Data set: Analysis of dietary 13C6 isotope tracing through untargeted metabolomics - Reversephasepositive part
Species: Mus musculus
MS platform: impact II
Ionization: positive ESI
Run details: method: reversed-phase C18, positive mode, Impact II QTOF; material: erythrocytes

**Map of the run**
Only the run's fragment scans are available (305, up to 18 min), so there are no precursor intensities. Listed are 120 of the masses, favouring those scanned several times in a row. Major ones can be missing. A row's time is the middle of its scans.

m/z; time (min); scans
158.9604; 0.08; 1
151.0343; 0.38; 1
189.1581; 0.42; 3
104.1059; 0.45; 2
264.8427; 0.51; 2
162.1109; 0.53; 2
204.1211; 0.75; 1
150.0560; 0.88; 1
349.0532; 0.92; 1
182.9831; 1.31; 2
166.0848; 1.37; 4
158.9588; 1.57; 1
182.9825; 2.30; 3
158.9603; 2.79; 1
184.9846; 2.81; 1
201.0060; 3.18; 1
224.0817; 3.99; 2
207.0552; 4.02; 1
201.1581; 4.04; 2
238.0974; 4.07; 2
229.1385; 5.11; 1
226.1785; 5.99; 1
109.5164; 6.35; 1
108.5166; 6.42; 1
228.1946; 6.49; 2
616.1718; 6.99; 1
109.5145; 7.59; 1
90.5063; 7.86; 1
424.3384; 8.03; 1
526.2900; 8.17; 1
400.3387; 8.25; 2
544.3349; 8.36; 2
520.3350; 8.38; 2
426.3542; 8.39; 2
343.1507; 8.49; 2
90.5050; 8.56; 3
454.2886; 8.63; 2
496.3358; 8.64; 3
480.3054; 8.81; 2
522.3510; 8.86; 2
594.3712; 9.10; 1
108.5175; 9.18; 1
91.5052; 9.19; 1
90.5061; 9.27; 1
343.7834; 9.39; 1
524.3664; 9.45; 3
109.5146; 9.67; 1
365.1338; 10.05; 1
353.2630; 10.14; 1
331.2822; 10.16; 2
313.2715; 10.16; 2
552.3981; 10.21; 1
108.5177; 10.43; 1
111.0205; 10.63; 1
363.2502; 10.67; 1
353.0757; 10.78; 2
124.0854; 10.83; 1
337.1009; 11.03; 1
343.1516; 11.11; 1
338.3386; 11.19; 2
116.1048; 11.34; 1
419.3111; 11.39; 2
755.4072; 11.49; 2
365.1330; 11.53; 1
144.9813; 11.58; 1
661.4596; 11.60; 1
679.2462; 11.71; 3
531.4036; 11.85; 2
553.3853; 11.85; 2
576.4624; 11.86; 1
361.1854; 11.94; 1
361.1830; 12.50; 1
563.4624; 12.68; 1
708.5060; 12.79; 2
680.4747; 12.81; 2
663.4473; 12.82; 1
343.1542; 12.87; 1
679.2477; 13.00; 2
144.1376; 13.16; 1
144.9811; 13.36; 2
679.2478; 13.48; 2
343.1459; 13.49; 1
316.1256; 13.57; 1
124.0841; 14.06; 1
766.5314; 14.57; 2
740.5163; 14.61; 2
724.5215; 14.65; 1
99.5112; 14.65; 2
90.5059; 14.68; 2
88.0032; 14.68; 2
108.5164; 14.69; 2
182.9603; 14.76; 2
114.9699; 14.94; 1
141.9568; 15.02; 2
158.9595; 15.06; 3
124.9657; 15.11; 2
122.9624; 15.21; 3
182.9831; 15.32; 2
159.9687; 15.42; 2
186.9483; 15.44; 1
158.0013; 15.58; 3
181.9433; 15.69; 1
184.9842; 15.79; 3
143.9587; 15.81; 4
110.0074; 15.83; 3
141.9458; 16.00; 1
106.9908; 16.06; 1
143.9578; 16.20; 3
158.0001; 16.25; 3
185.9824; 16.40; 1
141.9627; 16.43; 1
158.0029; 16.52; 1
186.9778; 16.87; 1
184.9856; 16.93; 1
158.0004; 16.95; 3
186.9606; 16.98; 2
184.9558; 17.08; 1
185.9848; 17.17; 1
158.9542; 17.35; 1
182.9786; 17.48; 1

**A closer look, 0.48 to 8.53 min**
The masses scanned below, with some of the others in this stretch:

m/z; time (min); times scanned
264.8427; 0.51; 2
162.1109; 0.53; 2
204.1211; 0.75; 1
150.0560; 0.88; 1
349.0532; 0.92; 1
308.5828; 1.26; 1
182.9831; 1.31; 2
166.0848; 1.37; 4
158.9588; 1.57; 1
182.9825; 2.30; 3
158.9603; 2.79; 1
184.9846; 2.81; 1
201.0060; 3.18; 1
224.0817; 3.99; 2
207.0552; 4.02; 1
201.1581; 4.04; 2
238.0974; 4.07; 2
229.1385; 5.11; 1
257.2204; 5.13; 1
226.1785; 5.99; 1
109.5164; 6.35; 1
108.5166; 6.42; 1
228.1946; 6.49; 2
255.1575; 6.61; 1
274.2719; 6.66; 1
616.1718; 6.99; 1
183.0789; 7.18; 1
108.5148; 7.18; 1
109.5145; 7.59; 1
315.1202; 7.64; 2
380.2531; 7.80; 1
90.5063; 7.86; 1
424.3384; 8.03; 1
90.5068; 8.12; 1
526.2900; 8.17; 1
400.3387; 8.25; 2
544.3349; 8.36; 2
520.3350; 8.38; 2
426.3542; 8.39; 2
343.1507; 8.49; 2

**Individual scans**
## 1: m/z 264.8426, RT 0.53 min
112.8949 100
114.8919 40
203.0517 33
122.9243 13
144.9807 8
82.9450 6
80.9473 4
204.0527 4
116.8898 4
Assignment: Reads as inorganic or metal-containing ion. (p = 0.80)

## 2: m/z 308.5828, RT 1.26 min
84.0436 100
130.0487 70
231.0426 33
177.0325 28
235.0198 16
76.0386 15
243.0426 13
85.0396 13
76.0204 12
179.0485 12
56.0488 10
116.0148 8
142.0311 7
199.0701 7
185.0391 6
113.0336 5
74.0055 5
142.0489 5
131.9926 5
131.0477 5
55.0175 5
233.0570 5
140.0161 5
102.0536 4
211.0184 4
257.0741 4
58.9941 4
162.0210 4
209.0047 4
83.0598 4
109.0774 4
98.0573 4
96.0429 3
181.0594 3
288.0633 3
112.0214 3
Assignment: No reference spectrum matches. No confident formula.

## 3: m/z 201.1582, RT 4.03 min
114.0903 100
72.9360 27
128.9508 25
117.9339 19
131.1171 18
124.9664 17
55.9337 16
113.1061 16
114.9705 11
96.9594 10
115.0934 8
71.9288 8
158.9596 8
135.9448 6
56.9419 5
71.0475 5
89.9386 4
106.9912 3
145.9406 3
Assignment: Tentative composition C10H21N2O2+. (p = 0.70).
Assigned peaks:
113.1061 C6H13N2+ (C4H8O2 lost)
114.0903 C6H12NO+ (C4H9NO lost)
131.1171 C6H15N2O+ (C4H6O lost)
Chance of each structure for C10H20N2O2 [M+H]+:
N-[2-(butanoylamino)ethyl]butanamide, CCCC(=O)NCCNC(=O)CCC (0.11)
other (0.89)

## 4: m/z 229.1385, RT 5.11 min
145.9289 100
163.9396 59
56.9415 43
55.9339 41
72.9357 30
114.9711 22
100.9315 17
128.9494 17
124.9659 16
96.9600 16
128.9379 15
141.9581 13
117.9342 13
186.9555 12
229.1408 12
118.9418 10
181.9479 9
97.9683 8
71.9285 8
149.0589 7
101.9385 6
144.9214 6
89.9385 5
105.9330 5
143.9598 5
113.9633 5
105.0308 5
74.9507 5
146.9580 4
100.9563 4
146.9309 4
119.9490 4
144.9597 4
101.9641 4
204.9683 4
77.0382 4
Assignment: Reads as inorganic or metal-containing ion. (p = 0.80)

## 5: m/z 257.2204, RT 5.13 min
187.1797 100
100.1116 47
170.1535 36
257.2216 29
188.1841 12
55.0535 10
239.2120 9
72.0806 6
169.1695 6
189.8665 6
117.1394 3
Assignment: C14H29N2O2+; most likely C14H28N2O2 as [M+H]+. No structure assigned. (p = 0.98).
Assigned peaks:
55.0535 C4H7+
72.0806 C4H10N+
100.1116 C6H14N+
169.1695 C10H21N2+ (C4H8O2 lost)
170.1535 C10H20NO+ (C4H9NO lost)
187.1797 C10H23N2O+ (C4H6O lost)
257.2216 C14H29N2O2+ (precursor)

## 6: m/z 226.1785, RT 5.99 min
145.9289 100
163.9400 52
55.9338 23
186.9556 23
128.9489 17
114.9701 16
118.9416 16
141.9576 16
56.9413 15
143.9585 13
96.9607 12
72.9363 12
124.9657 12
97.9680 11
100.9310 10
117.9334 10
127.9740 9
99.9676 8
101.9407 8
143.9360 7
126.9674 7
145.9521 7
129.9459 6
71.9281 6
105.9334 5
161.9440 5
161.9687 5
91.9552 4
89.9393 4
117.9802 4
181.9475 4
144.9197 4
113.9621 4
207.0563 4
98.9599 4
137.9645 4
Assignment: Reads as inorganic or metal-containing ion. (p = 0.80)

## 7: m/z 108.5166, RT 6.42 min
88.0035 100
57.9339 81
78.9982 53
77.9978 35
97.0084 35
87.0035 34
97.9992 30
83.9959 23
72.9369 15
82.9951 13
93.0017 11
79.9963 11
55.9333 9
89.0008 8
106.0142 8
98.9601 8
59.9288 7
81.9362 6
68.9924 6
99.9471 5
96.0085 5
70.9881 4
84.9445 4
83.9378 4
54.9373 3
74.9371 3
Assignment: Reads as inorganic or metal-containing ion. A better scan would help confirm this. (p = 0.71)

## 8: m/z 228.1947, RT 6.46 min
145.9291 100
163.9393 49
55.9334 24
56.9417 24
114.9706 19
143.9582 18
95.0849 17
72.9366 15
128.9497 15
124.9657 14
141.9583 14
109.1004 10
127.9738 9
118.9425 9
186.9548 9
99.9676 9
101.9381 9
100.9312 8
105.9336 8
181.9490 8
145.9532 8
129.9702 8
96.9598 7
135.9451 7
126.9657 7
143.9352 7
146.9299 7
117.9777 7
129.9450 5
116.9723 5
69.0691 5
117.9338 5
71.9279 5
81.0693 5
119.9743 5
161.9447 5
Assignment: Reads as inorganic or metal-containing ion. (p = 0.80)

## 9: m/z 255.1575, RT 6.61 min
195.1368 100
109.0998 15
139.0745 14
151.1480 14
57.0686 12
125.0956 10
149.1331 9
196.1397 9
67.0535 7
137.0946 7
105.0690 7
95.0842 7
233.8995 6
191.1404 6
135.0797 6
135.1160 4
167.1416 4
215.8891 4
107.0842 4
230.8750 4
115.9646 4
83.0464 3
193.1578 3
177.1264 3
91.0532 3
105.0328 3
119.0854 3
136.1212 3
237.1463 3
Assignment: C14H23O4+; most likely C14H22O4 as [M+H]+. No structure assigned. (p = 0.88).
Assigned peaks:
57.0686 C4H9+
67.0535 C5H7+
95.0842 C7H11+
105.0690 C8H9+
109.0998 C8H13+
125.0956 C8H13O+
135.0797 C9H11O+
135.1160 C10H15+
137.0946 C9H13O+
139.0745 C8H11O2+
167.1416 C11H19O+ (C3H4O3 lost)
195.1368 C12H19O2+ (C2H4O2 lost)

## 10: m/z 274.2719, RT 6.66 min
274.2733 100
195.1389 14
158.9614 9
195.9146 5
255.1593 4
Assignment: Composition C16H36NO2+; not identified further.

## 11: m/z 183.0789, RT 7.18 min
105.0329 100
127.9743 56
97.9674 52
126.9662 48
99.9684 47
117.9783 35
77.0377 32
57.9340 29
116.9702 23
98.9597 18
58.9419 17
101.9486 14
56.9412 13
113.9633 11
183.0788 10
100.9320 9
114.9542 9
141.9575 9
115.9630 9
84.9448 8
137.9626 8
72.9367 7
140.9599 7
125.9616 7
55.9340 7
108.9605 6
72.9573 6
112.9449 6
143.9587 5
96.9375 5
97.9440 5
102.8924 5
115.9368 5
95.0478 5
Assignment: [M+H]+ of C13H10O, probably Benzophenone, O=C(c1ccccc1)c1ccccc1. Some main peaks are unassigned, so the spectrum may be mixed.

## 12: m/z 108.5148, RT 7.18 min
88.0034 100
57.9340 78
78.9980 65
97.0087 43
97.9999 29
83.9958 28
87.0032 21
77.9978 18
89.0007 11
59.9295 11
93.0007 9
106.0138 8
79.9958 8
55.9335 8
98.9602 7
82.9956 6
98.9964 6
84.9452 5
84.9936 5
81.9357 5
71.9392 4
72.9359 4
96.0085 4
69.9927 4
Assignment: Reads as inorganic or metal-containing ion. A better scan would help confirm this. (p = 0.71)

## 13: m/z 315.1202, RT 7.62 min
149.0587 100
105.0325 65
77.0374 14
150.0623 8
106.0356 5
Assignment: Likely Diethylene glycol dibenzoate, O=C(OCCOCCOC(=O)c1ccccc1)c1ccccc1 or a close isomer (C18H18O5, [M+H]+). (p = 0.88).
Assigned peaks:
77.0374 C6H5+
105.0325 C7H5O+
149.0587 C9H9O2+
Chance of each structure for C18H18O5 [M+H]+:
Diethylene glycol dibenzoate, O=C(OCCOCCOC(=O)c1ccccc1)c1ccccc1 (0.42)
other (0.58)

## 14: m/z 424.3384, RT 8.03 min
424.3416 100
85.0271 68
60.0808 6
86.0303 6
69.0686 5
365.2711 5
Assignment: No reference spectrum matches. Tentative formulas, best first: C25H46NO4+, score 0.78. Assuming C25H46NO4+: assigned product ions: 85.0271 C4H5O2+, 69.0686 C5H9+, 60.0808 C3H10N+.

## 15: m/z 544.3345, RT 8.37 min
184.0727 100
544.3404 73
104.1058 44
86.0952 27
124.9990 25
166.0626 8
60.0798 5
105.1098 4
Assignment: lysophosphatidylcholine; LPC 20:4; C28H50NO7P; [M+H]+.
Assigned peaks:
60.0798 C3H10N+
86.0952 C5H12N+
104.1058 C5H14NO+
124.9990 C2H6O4P+
184.0727 C5H15NO4P+
544.3404 C28H51NO7P+ (precursor)

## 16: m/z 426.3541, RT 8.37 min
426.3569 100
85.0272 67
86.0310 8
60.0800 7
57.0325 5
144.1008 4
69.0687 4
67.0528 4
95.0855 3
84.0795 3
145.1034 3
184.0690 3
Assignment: Composition C25H48NO4+; not identified further. (p = 1.00).
Assigned peaks:
57.0325 C3H5O+
60.0800 C3H10N+
67.0528 C5H7+
69.0687 C5H9+
84.0795 C5H10N+
85.0272 C4H5O2+
95.0855 C7H11+
144.1008 C7H14NO2+
426.3569 C25H48NO4+ (precursor)

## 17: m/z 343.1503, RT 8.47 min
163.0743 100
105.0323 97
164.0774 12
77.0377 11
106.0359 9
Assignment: Likely Di(propylene glycol) dibenzoate, CC(COCC(C)OC(=O)c1ccccc1)OC(=O)c1ccccc1 or a close isomer (C20H22O5, [M+H]+). (p = 0.83). Likely class: Benzene and substituted derivatives.
Assigned peaks:
77.0377 C6H5+
105.0323 C7H5O+
163.0743 C10H11O2+
Chance of each structure for C20H22O5 [M+H]+:
Di(propylene glycol) dibenzoate, CC(COCC(C)OC(=O)c1ccccc1)OC(=O)c1ccccc1 (0.30)
2-(2-benzoyloxypropoxy)propyl benzoate, CC(COC(=O)c1ccccc1)OCC(C)OC(=O)c1ccccc1 (0.11)
3-(3-benzoyloxypropoxy)propyl benzoate, O=C(OCCCOCCCOC(=O)c1ccccc1)c1ccccc1 (0.10)
2-(1-benzoyloxypropan-2-yloxy)propyl benzoate, CC(COC(=O)c1ccccc1)OC(C)COC(=O)c1ccccc1 (0.09)
other (0.40)

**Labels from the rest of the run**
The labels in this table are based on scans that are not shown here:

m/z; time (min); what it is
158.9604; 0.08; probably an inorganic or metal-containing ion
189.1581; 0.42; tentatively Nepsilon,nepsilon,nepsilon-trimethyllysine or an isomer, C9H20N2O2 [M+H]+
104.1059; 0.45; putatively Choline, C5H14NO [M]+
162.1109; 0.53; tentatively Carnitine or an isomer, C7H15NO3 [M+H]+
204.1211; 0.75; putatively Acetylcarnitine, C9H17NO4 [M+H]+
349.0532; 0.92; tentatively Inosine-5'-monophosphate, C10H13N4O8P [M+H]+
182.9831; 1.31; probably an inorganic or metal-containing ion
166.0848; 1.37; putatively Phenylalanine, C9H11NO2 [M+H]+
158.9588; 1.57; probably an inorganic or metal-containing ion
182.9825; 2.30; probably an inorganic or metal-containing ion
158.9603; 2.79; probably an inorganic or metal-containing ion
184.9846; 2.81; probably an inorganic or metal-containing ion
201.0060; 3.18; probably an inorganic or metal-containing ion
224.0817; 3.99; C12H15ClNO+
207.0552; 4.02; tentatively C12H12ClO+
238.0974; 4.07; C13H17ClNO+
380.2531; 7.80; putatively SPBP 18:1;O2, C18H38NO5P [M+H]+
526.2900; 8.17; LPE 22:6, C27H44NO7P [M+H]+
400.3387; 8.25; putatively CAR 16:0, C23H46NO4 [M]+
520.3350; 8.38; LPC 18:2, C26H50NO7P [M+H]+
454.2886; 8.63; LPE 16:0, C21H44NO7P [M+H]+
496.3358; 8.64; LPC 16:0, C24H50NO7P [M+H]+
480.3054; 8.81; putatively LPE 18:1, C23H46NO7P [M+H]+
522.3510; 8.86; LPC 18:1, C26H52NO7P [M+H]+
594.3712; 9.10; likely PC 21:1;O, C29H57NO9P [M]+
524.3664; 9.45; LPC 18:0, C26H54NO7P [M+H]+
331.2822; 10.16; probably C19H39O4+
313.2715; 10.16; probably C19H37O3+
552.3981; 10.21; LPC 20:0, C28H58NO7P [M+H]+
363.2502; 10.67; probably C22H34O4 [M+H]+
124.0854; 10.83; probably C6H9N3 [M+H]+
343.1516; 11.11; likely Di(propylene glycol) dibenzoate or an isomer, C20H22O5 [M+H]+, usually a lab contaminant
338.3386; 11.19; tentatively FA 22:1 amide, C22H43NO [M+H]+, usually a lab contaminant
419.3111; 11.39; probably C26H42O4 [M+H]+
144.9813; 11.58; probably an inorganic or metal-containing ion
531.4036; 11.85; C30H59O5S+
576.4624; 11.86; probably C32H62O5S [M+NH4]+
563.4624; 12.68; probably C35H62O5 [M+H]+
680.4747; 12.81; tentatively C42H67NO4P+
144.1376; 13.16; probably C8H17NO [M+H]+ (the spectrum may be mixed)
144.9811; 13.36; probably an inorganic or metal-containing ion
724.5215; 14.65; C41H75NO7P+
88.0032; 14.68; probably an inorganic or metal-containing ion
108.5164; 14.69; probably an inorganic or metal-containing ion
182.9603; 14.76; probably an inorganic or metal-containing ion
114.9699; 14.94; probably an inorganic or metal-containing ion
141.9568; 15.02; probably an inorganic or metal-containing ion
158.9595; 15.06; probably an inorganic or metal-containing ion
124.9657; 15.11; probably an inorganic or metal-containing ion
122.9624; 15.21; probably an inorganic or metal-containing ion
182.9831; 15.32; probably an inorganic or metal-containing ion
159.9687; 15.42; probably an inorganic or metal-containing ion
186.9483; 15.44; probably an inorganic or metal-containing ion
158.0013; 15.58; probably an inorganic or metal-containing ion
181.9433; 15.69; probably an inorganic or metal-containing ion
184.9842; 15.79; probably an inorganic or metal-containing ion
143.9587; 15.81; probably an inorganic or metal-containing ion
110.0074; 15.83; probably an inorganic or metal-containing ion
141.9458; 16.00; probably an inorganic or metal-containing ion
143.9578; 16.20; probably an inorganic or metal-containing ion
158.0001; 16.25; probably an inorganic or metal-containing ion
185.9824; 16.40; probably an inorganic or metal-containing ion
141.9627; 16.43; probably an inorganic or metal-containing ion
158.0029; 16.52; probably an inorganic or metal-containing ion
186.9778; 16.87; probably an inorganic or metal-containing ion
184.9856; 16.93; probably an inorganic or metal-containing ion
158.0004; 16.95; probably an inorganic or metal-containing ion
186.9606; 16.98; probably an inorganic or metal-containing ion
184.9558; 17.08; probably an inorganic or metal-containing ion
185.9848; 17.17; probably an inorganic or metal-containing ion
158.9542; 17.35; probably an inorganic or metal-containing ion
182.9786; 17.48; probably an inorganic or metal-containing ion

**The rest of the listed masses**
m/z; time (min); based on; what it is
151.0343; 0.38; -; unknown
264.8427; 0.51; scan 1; probably an inorganic or metal-containing ion
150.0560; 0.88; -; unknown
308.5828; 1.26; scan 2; unknown
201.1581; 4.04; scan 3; tentatively C10H21N2O2+
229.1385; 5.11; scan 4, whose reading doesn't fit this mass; unknown
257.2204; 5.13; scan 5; probably C14H28N2O2 [M+H]+
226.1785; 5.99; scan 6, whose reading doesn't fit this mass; unknown
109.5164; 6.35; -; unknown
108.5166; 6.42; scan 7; probably an inorganic or metal-containing ion
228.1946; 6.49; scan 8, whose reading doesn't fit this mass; unknown
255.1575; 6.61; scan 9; probably C14H22O4 [M+H]+
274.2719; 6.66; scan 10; probably C16H36NO2+
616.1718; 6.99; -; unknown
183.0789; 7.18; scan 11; likely Benzophenone, C13H10O [M+H]+ (the spectrum may be mixed), usually a lab contaminant
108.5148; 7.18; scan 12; probably an inorganic or metal-containing ion
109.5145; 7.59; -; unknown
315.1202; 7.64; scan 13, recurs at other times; likely Diethylene glycol dibenzoate or an isomer, C18H18O5 [M+H]+, usually a lab contaminant (perhaps background, or a peak's tail)
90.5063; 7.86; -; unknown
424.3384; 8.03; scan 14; unknown
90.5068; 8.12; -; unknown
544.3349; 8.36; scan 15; LPC 20:4, C28H50NO7P [M+H]+
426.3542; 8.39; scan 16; C25H48NO4+
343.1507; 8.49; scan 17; likely Di(propylene glycol) dibenzoate or an isomer, C20H22O5 [M+H]+, usually a lab contaminant
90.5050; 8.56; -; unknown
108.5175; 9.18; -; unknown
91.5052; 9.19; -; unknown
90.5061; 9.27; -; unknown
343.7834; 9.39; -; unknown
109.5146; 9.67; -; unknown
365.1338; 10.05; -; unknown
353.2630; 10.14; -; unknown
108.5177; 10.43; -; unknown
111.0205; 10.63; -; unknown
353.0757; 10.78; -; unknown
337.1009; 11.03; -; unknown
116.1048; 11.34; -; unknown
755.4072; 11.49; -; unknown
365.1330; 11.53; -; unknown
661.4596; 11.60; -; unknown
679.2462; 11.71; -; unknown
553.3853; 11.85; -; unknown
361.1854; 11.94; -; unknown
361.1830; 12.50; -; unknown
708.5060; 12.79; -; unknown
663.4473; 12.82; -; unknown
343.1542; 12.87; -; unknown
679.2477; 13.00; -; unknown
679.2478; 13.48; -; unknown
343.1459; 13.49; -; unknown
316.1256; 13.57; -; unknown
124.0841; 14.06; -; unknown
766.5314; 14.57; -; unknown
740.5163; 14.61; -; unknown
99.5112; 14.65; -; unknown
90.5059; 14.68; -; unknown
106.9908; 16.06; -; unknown